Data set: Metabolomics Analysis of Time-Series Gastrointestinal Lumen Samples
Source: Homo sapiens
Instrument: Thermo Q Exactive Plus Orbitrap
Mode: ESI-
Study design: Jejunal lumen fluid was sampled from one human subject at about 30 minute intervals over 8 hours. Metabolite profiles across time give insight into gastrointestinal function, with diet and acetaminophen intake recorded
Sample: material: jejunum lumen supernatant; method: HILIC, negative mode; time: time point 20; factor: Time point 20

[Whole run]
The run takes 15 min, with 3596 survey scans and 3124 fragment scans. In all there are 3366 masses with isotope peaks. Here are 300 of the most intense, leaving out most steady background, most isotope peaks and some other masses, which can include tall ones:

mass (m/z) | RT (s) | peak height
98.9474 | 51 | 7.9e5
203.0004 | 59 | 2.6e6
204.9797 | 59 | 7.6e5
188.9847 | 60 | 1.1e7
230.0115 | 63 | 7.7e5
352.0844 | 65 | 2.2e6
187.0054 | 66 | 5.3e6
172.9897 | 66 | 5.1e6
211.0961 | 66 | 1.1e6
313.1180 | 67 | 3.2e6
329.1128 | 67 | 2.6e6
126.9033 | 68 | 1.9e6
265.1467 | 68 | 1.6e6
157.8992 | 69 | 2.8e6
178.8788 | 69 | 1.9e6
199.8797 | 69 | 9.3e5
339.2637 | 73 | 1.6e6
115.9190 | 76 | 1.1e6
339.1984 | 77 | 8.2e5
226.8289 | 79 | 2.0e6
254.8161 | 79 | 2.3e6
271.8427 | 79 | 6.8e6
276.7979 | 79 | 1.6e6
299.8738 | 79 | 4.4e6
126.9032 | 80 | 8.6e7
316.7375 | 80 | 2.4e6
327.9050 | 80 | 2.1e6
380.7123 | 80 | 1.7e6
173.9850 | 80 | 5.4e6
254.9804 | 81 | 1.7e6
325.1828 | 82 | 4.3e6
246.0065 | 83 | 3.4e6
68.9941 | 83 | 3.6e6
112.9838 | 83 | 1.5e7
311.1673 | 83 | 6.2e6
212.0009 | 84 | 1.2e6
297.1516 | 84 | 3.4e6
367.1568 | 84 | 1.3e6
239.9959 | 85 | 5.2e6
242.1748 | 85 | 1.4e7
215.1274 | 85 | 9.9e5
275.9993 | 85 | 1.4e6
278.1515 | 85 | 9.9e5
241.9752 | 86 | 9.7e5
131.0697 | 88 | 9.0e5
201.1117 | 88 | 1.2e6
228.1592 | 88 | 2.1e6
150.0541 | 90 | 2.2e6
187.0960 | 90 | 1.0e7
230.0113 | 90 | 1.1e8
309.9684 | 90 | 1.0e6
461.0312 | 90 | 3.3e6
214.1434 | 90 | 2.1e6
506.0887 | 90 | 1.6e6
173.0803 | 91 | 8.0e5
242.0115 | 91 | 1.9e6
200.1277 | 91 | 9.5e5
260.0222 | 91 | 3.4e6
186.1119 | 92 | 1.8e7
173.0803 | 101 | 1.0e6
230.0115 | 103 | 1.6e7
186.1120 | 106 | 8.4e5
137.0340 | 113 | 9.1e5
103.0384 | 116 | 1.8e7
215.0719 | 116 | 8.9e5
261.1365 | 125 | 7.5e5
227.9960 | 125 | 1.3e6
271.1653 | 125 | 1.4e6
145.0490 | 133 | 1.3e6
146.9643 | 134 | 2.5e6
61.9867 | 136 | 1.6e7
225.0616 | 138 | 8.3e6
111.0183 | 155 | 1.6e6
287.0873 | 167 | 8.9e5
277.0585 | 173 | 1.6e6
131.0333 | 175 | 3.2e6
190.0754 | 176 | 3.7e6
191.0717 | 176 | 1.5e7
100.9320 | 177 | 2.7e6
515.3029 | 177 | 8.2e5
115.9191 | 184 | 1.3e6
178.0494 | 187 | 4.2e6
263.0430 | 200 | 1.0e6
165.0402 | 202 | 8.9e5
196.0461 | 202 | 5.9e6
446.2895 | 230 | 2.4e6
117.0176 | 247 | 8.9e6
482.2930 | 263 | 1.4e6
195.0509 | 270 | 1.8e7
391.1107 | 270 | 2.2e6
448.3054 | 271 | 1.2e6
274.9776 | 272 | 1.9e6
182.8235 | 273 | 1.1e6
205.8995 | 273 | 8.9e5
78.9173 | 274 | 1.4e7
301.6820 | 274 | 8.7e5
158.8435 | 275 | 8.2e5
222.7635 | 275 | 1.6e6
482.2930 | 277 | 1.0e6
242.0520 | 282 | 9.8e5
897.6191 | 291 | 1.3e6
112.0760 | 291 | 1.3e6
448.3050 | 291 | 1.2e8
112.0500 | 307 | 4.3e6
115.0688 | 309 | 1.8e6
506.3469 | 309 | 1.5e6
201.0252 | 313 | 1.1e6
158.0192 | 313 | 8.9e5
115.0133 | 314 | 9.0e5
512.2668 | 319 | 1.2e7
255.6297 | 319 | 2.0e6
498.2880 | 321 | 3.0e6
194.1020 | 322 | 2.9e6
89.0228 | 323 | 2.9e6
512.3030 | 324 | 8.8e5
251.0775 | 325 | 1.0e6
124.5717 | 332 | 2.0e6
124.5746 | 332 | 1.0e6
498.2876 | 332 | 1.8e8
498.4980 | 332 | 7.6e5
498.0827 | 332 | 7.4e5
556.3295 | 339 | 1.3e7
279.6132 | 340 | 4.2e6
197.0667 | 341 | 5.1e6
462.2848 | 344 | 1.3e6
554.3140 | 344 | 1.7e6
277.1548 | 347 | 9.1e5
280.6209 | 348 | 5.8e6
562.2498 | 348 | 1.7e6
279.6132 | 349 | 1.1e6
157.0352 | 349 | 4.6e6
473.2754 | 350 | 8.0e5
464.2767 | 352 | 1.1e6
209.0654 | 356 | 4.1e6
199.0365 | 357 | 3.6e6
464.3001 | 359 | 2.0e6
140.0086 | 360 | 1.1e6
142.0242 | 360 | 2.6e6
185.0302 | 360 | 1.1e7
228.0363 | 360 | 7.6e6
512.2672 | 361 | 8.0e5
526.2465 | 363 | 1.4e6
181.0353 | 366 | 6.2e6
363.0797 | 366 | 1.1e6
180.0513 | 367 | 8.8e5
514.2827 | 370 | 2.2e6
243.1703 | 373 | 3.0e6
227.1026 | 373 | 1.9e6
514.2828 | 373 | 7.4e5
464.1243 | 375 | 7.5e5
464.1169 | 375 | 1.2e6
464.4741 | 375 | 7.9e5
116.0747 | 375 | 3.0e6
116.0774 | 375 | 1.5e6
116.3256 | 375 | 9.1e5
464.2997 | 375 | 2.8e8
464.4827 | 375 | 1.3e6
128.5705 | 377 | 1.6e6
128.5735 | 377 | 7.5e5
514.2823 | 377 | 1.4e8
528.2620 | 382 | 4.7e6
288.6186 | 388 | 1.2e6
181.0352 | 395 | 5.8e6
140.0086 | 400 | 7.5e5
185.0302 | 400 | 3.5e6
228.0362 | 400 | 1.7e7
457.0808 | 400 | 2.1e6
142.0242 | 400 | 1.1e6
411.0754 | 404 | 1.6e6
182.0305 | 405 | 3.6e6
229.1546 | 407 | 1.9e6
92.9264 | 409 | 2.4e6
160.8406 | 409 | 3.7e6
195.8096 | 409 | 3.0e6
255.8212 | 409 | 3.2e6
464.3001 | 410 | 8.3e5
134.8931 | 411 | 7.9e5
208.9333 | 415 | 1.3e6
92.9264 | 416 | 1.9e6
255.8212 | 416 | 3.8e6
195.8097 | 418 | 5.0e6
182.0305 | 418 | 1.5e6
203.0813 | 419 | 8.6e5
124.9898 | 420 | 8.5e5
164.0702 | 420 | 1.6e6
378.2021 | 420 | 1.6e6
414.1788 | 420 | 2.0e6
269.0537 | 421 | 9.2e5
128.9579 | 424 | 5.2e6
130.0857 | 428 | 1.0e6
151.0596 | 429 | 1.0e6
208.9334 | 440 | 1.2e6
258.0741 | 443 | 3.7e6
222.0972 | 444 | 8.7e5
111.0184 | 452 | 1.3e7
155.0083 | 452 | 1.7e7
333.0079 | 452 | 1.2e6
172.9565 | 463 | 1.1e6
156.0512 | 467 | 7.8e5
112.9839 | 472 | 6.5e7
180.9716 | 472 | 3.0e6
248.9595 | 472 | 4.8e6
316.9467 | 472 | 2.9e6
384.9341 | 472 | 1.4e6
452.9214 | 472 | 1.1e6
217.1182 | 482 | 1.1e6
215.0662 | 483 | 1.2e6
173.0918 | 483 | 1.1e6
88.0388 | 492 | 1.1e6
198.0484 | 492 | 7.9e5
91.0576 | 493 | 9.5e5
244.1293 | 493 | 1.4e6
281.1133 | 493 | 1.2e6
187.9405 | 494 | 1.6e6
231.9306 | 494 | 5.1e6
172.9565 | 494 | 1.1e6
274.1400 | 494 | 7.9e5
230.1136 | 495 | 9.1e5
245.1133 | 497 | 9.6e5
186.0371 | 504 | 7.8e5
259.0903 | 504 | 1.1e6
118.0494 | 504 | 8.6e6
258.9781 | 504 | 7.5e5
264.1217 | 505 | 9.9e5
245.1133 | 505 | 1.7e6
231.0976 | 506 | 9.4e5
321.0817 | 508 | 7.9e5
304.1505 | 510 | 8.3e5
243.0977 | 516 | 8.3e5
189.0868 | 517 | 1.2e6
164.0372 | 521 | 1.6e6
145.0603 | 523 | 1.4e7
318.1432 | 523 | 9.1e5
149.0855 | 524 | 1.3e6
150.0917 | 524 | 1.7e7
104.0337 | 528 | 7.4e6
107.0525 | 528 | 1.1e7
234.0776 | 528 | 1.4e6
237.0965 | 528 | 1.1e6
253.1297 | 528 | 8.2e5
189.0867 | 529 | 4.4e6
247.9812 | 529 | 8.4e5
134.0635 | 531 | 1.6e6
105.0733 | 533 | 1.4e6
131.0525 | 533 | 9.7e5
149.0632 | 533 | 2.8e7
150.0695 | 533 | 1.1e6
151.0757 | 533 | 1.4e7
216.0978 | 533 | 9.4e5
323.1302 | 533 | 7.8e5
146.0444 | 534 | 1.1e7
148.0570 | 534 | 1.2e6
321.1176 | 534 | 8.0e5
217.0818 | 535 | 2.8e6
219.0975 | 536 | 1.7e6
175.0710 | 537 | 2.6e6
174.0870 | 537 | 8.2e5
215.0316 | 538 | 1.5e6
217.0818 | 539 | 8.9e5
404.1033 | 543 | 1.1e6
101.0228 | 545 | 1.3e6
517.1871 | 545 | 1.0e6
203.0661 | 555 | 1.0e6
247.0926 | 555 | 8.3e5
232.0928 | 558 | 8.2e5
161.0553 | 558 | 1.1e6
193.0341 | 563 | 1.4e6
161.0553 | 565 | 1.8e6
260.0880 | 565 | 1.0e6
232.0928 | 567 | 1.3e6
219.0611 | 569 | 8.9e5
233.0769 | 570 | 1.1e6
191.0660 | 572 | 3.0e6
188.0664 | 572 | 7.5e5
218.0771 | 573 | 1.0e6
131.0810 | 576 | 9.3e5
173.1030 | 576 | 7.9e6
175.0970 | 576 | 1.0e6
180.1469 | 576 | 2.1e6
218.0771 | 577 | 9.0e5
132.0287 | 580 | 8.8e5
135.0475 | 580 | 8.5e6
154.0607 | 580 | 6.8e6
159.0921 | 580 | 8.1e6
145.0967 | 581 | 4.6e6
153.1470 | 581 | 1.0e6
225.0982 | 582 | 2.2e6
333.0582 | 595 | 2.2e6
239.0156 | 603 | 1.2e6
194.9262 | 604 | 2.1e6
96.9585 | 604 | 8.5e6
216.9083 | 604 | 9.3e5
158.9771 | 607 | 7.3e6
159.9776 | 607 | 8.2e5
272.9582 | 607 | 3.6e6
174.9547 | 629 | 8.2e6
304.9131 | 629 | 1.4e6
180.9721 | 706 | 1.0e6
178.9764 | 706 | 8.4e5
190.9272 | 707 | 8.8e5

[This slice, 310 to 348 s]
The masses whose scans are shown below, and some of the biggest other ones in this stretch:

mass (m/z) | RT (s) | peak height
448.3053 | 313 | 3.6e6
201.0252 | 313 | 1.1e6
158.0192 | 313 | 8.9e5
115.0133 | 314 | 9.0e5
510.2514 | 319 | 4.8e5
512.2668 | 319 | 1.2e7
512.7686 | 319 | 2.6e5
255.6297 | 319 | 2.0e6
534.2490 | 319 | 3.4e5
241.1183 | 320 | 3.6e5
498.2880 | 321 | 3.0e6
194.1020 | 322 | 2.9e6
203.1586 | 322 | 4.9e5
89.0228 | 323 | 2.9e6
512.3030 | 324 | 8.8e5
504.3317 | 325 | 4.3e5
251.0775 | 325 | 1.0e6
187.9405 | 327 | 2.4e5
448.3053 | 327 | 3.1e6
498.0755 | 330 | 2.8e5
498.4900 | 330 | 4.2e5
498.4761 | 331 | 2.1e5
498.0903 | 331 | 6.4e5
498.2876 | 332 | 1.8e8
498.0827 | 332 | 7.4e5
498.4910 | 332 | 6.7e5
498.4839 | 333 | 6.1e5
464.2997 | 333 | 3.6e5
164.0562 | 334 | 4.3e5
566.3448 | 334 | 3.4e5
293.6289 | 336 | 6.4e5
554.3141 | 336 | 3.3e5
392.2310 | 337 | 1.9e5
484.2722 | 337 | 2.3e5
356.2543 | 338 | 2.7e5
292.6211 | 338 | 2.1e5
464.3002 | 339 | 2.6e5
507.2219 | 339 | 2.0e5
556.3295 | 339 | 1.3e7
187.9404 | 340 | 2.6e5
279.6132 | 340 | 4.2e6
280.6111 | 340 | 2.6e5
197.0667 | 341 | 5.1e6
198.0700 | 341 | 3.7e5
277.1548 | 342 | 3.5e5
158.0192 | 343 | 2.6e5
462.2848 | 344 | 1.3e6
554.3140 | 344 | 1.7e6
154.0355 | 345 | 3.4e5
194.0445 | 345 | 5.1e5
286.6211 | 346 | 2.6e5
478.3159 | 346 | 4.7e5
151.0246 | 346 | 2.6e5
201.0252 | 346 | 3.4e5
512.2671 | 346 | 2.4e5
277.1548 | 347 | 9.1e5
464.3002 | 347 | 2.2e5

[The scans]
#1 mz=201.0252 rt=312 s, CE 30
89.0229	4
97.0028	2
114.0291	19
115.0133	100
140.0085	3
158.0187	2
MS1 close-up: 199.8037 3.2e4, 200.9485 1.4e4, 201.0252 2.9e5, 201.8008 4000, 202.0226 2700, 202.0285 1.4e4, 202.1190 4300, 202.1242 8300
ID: Ion formula probably C5H5N4O5-. Confidence 0.67.
Ranked candidates for C5H6N4O5 [M-H]-: NC(=O)NC1=NC(=O)NC1(O)C(=O)O: 0.11 | 4-(carbamoylamino)-2,5-dioxoimidazolidine-4-carboxylic acid, NC(=O)NC1(C(=O)O)NC(=O)NC1=O: 0.11 | 4,5-dihydroxy-7,9-dihydro-3H-purine-2,6,8-trione, O=C1NC(=O)C2(O)NC(=O)NC2(O)N1: 0.07 | N-carbamoyl-4-hydroxy-2,5-dioxoimidazolidine-4-carboxamide, NC(=O)NC(=O)C1(O)NC(=O)NC1=O: 0.06 | (1,4,5-trihydroxy-6-oxopyrimidin-2-yl)urea, NC(=O)Nc1nc(O)c(O)c(=O)n1O: 0.05 | none of these: 0.60
Assigned peaks: 114.0291 C3H4N3O2- (C2HNO3 lost) | 115.0133 C3H3N2O3- (C2H2N2O2 lost)

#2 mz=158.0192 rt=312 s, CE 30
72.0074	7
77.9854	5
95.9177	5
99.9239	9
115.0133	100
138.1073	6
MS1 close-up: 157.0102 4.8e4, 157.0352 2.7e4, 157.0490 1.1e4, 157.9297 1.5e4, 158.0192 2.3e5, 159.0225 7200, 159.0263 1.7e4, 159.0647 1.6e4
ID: Ion formula probably C4H4N3O4-. Confidence 0.76.
Assigned peaks: 72.0074 C2H2NO2- (C2H2N2O2 lost) | 115.0133 C3H3N2O3- (HNCO lost)

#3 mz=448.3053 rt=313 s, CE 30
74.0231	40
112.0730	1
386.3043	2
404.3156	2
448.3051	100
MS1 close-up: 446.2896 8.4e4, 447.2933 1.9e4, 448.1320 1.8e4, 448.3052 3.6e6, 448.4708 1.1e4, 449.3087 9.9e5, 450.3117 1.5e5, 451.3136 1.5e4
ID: Ion formula C26H42NO5-; adduct and structure open. Confidence 1.00. Likely class: Steroids and steroid derivatives. May be an in-source fragment.
Assigned peaks: 74.0231 C2H4NO2- | 386.3043 C25H40NO2- (CH2O3 lost) | 448.3051 C26H42NO5- (precursor)

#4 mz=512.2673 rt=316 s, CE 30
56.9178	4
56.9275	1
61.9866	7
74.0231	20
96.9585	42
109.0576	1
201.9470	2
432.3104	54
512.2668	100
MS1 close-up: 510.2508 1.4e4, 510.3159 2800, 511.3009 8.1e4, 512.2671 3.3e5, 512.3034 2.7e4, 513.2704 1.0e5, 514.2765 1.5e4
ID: Ion formula C26H42NO7S-; adduct and structure open. Confidence 1.00. Likely class: Steroids and steroid derivatives.
Assigned peaks: 74.0231 C2H4NO2- | 96.9585 HO4S- | 432.3104 C26H42NO4- (SO3 lost) | 512.2668 C26H42NO7S- (precursor)

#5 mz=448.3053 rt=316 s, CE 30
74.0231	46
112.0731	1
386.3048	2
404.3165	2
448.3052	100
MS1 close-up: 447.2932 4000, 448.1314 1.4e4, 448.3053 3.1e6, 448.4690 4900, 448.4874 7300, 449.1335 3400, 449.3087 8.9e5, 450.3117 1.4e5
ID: Ion formula C26H42NO5-; adduct and structure open. Confidence 1.00. Likely class: Steroids and steroid derivatives.
Assigned peaks: 74.0231 C2H4NO2- | 386.3048 C25H40NO2- (CH2O3 lost) | 448.3052 C26H42NO5- (precursor)

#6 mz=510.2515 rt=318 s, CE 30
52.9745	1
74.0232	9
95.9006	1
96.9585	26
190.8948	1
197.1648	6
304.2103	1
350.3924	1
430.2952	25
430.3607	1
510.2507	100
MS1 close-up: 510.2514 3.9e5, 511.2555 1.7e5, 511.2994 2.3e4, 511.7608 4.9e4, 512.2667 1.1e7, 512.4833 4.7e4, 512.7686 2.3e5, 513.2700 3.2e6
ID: [M-H]- of C26H41NO7S, probably CC(CCC(=O)NCC(=O)O)C1CCC2C3CC=C4CC(OS(=O)(=O)O)CCC4(C)C3CCC12C. Confidence 0.74. Likely class: Steroids and steroid derivatives.
Ranked candidates for C26H41NO7S [M-H]-: CC(CCC(=O)NCC(=O)O)C1CCC2C3CC=C4CC(OS(=O)(=O)O)CCC4(C)C3CCC12C: 0.74 | none of these: 0.26
Assigned peaks: 74.0232 C2H4NO2- glycinate | 96.9585 HO4S- hydrogen sulfate | 304.2103 C15H30NO5- | 510.2507 C26H40NO7S- (precursor)

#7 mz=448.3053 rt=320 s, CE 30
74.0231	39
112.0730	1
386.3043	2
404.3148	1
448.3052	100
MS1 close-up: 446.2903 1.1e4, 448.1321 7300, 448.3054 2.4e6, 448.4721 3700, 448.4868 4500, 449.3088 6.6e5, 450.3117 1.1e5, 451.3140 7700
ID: Ion formula C26H42NO5-; adduct and structure open. Confidence 1.00. Likely class: Steroids and steroid derivatives.
Assigned peaks: 74.0231 C2H4NO2- | 386.3043 C25H40NO2- (CH2O3 lost) | 448.3052 C26H42NO5- (precursor)

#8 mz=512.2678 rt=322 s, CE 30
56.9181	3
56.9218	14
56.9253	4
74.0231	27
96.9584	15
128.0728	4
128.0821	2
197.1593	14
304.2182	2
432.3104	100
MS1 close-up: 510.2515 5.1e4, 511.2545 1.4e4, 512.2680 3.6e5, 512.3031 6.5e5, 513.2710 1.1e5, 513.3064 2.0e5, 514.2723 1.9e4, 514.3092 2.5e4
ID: [M-H]- of C26H43NO7S: Sulfoglycolithocholic acid, CC(CCC(=O)NCC(=O)O)C1CCC2C3CCC4CC(OS(=O)(=O)O)CCC4(C)C3CCC12C. Confidence 0.94. Likely class: Steroids and steroid derivatives.
Ranked candidates for C26H43NO7S [M-H]-: Sulfoglycolithocholic acid, CC(CCC(=O)NCC(=O)O)C1CCC2C3CCC4CC(OS(=O)(=O)O)CCC4(C)C3CCC12C: 0.94 | none of these: 0.06
Assigned peaks: 74.0231 C2H4NO2- glycinate | 96.9584 HO4S- hydrogen sulfate | 432.3104 C26H42NO4- (SO3 lost)

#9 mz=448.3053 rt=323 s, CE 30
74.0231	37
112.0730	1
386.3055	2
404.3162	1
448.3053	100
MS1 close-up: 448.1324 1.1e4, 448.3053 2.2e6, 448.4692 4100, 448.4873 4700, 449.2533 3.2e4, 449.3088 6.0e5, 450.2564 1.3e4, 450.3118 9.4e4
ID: Ion formula C26H42NO5-; adduct and structure open. Confidence 1.00. Likely class: Steroids and steroid derivatives.
Assigned peaks: 74.0231 C2H4NO2- | 448.3053 C26H42NO5- (precursor)

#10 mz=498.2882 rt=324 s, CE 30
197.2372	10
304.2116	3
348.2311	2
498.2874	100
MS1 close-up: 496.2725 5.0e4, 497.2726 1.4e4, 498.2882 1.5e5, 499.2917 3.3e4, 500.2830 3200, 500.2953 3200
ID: Ion formula probably C26H44NO6S-.

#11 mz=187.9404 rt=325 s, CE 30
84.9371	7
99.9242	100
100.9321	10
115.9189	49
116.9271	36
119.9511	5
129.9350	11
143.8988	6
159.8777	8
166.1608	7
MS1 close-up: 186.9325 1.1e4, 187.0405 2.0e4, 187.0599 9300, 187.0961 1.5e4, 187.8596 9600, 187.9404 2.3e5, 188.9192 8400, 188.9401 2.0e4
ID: Reads as inorganic or metal-containing ion. Confidence 0.80.

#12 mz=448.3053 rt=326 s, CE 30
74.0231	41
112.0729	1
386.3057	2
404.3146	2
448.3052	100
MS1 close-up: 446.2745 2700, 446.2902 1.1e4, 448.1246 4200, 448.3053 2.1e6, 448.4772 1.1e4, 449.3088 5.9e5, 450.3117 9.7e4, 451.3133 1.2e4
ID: Ion formula C26H42NO5-; adduct and structure open. Confidence 1.00.
Assigned peaks: 74.0231 C2H4NO2- | 448.3052 C26H42NO5- (precursor)

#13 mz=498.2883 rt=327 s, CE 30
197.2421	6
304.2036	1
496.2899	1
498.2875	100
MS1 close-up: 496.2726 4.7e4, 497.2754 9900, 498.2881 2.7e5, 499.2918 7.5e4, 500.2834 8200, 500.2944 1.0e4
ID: Ion formula probably C26H44NO6S-. This scan alone may not settle the call.

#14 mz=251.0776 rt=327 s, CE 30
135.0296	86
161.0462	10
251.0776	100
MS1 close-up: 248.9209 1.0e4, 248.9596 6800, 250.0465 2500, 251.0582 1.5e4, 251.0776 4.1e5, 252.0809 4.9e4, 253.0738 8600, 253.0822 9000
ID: [M-H]- of C10H12N4O4, probably Deoxyinosine, O=c1[nH]cnc2c1ncn2C1CC(O)C(CO)O1. Confidence 0.75. Likely class: Purine nucleosides.
Ranked candidates for C10H12N4O4 [M-H]-: Deoxyinosine, O=c1[nH]cnc2c1ncn2C1CC(O)C(CO)O1: 0.75 | none of these: 0.25
Assigned peaks: 135.0296 C5H3N4O- (piece *n1cnc2c(=O)[nH]cnc21) | 251.0776 C10H11N4O4- (precursor)

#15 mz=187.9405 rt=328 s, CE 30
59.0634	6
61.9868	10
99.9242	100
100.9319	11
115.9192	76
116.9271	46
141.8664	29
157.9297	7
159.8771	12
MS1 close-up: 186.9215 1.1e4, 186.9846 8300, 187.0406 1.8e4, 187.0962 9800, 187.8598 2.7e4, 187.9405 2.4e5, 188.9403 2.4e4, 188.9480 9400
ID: Reads as inorganic or metal-containing ion. Confidence 0.80.

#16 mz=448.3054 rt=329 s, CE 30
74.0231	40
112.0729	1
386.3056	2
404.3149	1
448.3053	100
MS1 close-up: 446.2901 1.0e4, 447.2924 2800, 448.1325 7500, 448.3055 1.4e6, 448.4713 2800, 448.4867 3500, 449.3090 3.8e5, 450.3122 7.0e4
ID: Ion formula C26H42NO5-; adduct and structure open. Confidence 1.00.
Assigned peaks: 74.0231 C2H4NO2- | 448.3053 C26H42NO5- (precursor)

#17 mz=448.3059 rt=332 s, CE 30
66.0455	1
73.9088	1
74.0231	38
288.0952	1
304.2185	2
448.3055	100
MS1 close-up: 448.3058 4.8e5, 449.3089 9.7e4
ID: Ion formula C26H42NO5-; adduct and structure open. Confidence 0.92.
Assigned peaks: 74.0231 C2H4NO2- | 448.3055 C26H42NO5- (precursor)

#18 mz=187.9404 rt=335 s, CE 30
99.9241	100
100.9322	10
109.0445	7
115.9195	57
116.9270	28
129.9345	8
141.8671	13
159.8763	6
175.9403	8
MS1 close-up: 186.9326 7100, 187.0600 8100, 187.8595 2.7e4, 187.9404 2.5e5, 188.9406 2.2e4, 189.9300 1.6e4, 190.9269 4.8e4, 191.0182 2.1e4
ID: Reads as inorganic or metal-containing ion. Confidence 0.80.

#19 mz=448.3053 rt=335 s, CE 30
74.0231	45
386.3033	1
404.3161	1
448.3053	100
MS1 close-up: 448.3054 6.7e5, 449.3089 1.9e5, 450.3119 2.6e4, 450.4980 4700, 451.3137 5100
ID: Ion formula C26H42NO5-; adduct and structure open. Confidence 1.00.
Assigned peaks: 74.0231 C2H4NO2- | 448.3053 C26H42NO5- (precursor)

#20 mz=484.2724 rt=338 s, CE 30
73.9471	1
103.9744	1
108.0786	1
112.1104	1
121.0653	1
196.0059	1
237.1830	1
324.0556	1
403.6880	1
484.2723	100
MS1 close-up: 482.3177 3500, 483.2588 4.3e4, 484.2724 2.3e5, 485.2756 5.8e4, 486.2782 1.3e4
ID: Ion formula probably C22H44O9P-. The selected precursor is its M+1 isotope peak.

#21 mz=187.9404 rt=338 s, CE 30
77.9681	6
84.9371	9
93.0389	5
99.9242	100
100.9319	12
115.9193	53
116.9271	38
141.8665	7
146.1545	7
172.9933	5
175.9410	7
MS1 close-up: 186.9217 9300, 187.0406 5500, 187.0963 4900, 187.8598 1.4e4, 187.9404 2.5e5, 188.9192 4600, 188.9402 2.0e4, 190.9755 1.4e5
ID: Reads as inorganic or metal-containing ion. Confidence 0.80.

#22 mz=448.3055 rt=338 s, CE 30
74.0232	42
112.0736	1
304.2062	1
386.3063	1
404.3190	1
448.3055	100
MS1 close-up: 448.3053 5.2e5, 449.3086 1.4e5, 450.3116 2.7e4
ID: Ion formula C26H42NO5-; adduct and structure open. Confidence 1.00. Likely class: Steroids and steroid derivatives.
Assigned peaks: 74.0232 C2H4NO2- | 448.3055 C26H42NO5- (precursor)

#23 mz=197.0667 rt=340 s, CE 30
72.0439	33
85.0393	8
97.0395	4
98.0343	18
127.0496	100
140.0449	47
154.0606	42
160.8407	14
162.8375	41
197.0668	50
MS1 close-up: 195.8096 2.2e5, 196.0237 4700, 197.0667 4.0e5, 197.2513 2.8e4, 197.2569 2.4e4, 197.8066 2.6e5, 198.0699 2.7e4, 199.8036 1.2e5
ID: Level 3: C7H10N4O3 | [M-H]- | 5-Acetylamino-6-amino-3-methyluracil or isomer | CC(=O)Nc1c(N)[nH]c(=O)n(C)c1=O.
Assigned peaks: 72.0439 C3H6NO- | 85.0393 C3H5N2O- | 97.0395 C4H5N2O- | 98.0343 C3H4N3O- (C4H5NO2 lost) | 127.0496 C5H7N2O2- (C2H2N2O lost) | 140.0449 C5H6N3O2- (C2H3NO lost) | 154.0606 C6H8N3O2- (HNCO lost) | 197.0668 C7H9N4O3- (precursor)

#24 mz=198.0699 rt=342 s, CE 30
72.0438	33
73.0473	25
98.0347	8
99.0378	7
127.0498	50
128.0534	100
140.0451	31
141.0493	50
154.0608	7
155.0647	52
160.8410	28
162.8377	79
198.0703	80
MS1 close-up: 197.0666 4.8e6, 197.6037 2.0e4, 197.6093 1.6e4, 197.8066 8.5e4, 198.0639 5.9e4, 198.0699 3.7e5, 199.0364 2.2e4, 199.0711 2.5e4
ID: Ion formula C7H9N4O3-; adduct and structure open. The selected precursor is its M+1 isotope peak.

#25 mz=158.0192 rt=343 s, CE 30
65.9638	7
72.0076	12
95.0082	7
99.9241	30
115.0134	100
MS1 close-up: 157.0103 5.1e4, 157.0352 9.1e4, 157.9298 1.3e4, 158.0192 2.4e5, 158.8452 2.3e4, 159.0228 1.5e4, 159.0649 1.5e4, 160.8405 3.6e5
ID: Ion formula probably C4H4N3O4-. Confidence 0.76.
Assigned peaks: 72.0076 C2H2NO2- (C2H2N2O2 lost) | 115.0134 C3H3N2O3- (HNCO lost)

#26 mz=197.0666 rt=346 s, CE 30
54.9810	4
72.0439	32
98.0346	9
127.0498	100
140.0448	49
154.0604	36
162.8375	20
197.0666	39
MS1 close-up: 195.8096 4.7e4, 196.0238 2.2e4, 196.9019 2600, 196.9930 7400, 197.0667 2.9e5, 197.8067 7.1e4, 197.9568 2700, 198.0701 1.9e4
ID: Level 3: C7H10N4O3 | [M-H]- | 5-Acetylamino-6-amino-3-methyluracil or isomer | CC(=O)Nc1c(N)[nH]c(=O)n(C)c1=O. Class: Organic nitrogen compounds > Organonitrogen compounds.
Assigned peaks: 72.0439 C3H6NO- | 98.0346 C3H4N3O- (C4H5NO2 lost) | 127.0498 C5H7N2O2- (C2H2N2O lost) | 140.0448 C5H6N3O2- (C2H3NO lost) | 154.0604 C6H8N3O2- (HNCO lost) | 197.0666 C7H9N4O3- (precursor)

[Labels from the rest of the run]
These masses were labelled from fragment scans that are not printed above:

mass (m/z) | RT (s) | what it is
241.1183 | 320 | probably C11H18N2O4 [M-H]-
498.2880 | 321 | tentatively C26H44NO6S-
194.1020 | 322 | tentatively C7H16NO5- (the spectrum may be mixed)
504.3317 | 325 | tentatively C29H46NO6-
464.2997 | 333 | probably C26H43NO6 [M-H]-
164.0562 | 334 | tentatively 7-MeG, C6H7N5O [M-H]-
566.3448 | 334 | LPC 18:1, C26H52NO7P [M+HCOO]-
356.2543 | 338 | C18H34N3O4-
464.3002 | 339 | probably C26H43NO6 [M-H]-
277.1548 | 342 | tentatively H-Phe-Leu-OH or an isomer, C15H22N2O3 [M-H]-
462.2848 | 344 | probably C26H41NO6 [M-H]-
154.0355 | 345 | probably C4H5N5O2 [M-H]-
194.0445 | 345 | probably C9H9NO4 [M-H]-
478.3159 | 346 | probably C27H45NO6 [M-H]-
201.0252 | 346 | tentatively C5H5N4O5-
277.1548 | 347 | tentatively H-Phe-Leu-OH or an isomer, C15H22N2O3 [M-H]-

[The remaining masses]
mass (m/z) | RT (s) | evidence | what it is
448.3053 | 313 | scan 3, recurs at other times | C26H42NO5- (perhaps background, or a peak's tail)
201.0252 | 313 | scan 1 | tentatively C5H5N4O5-
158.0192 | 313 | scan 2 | tentatively C4H4N3O4-
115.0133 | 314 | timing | probably an in-source fragment of the molecule that gives 201.0252 (tentatively C5H5N4O5-)
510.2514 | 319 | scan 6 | likely CC(CCC(=O)NCC(=O)O)C1CCC2C3CC=C4CC(OS(=O)(=O)O)CCC4(C)C3CCC12C, C26H41NO7S [M-H]-
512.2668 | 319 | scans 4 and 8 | Sulfoglycolithocholic acid, C26H43NO7S [M-H]-
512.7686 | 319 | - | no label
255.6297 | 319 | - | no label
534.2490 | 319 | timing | probably [M+Na-2H]- of the molecule that gives 512.2668 (Sulfoglycolithocholic acid)
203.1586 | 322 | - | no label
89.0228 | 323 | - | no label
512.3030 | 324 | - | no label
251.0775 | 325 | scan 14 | likely Deoxyinosine, C10H12N4O4 [M-H]-
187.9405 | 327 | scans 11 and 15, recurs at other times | probably an inorganic or metal-containing ion (perhaps background, or a peak's tail)
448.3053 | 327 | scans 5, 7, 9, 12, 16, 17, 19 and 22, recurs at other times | C26H42NO5- (perhaps background, or a peak's tail)
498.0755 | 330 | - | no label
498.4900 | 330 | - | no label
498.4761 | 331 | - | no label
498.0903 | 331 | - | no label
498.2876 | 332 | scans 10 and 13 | tentatively C26H44NO6S-
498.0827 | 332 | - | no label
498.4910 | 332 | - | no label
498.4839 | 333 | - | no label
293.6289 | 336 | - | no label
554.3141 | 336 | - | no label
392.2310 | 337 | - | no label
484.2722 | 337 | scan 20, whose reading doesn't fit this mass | no label
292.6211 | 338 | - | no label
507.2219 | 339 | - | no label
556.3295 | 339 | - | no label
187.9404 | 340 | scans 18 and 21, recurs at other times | probably an inorganic or metal-containing ion (perhaps background, or a peak's tail)
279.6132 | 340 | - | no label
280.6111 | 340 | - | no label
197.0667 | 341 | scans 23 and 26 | tentatively 5-Acetylamino-6-amino-3-methyluracil or an isomer, C7H10N4O3 [M-H]-
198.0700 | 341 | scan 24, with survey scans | probably an isotope peak of 197.0667
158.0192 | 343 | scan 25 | tentatively C4H4N3O4-
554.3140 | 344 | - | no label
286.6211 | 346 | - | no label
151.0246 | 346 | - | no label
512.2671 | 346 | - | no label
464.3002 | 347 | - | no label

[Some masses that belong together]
- At 319 s, 2 masses probably come from one molecule, Sulfoglycolithocholic acid (C26H43NO7S): 512.2668 [M-H]- and 534.2490 [M+Na-2H]-.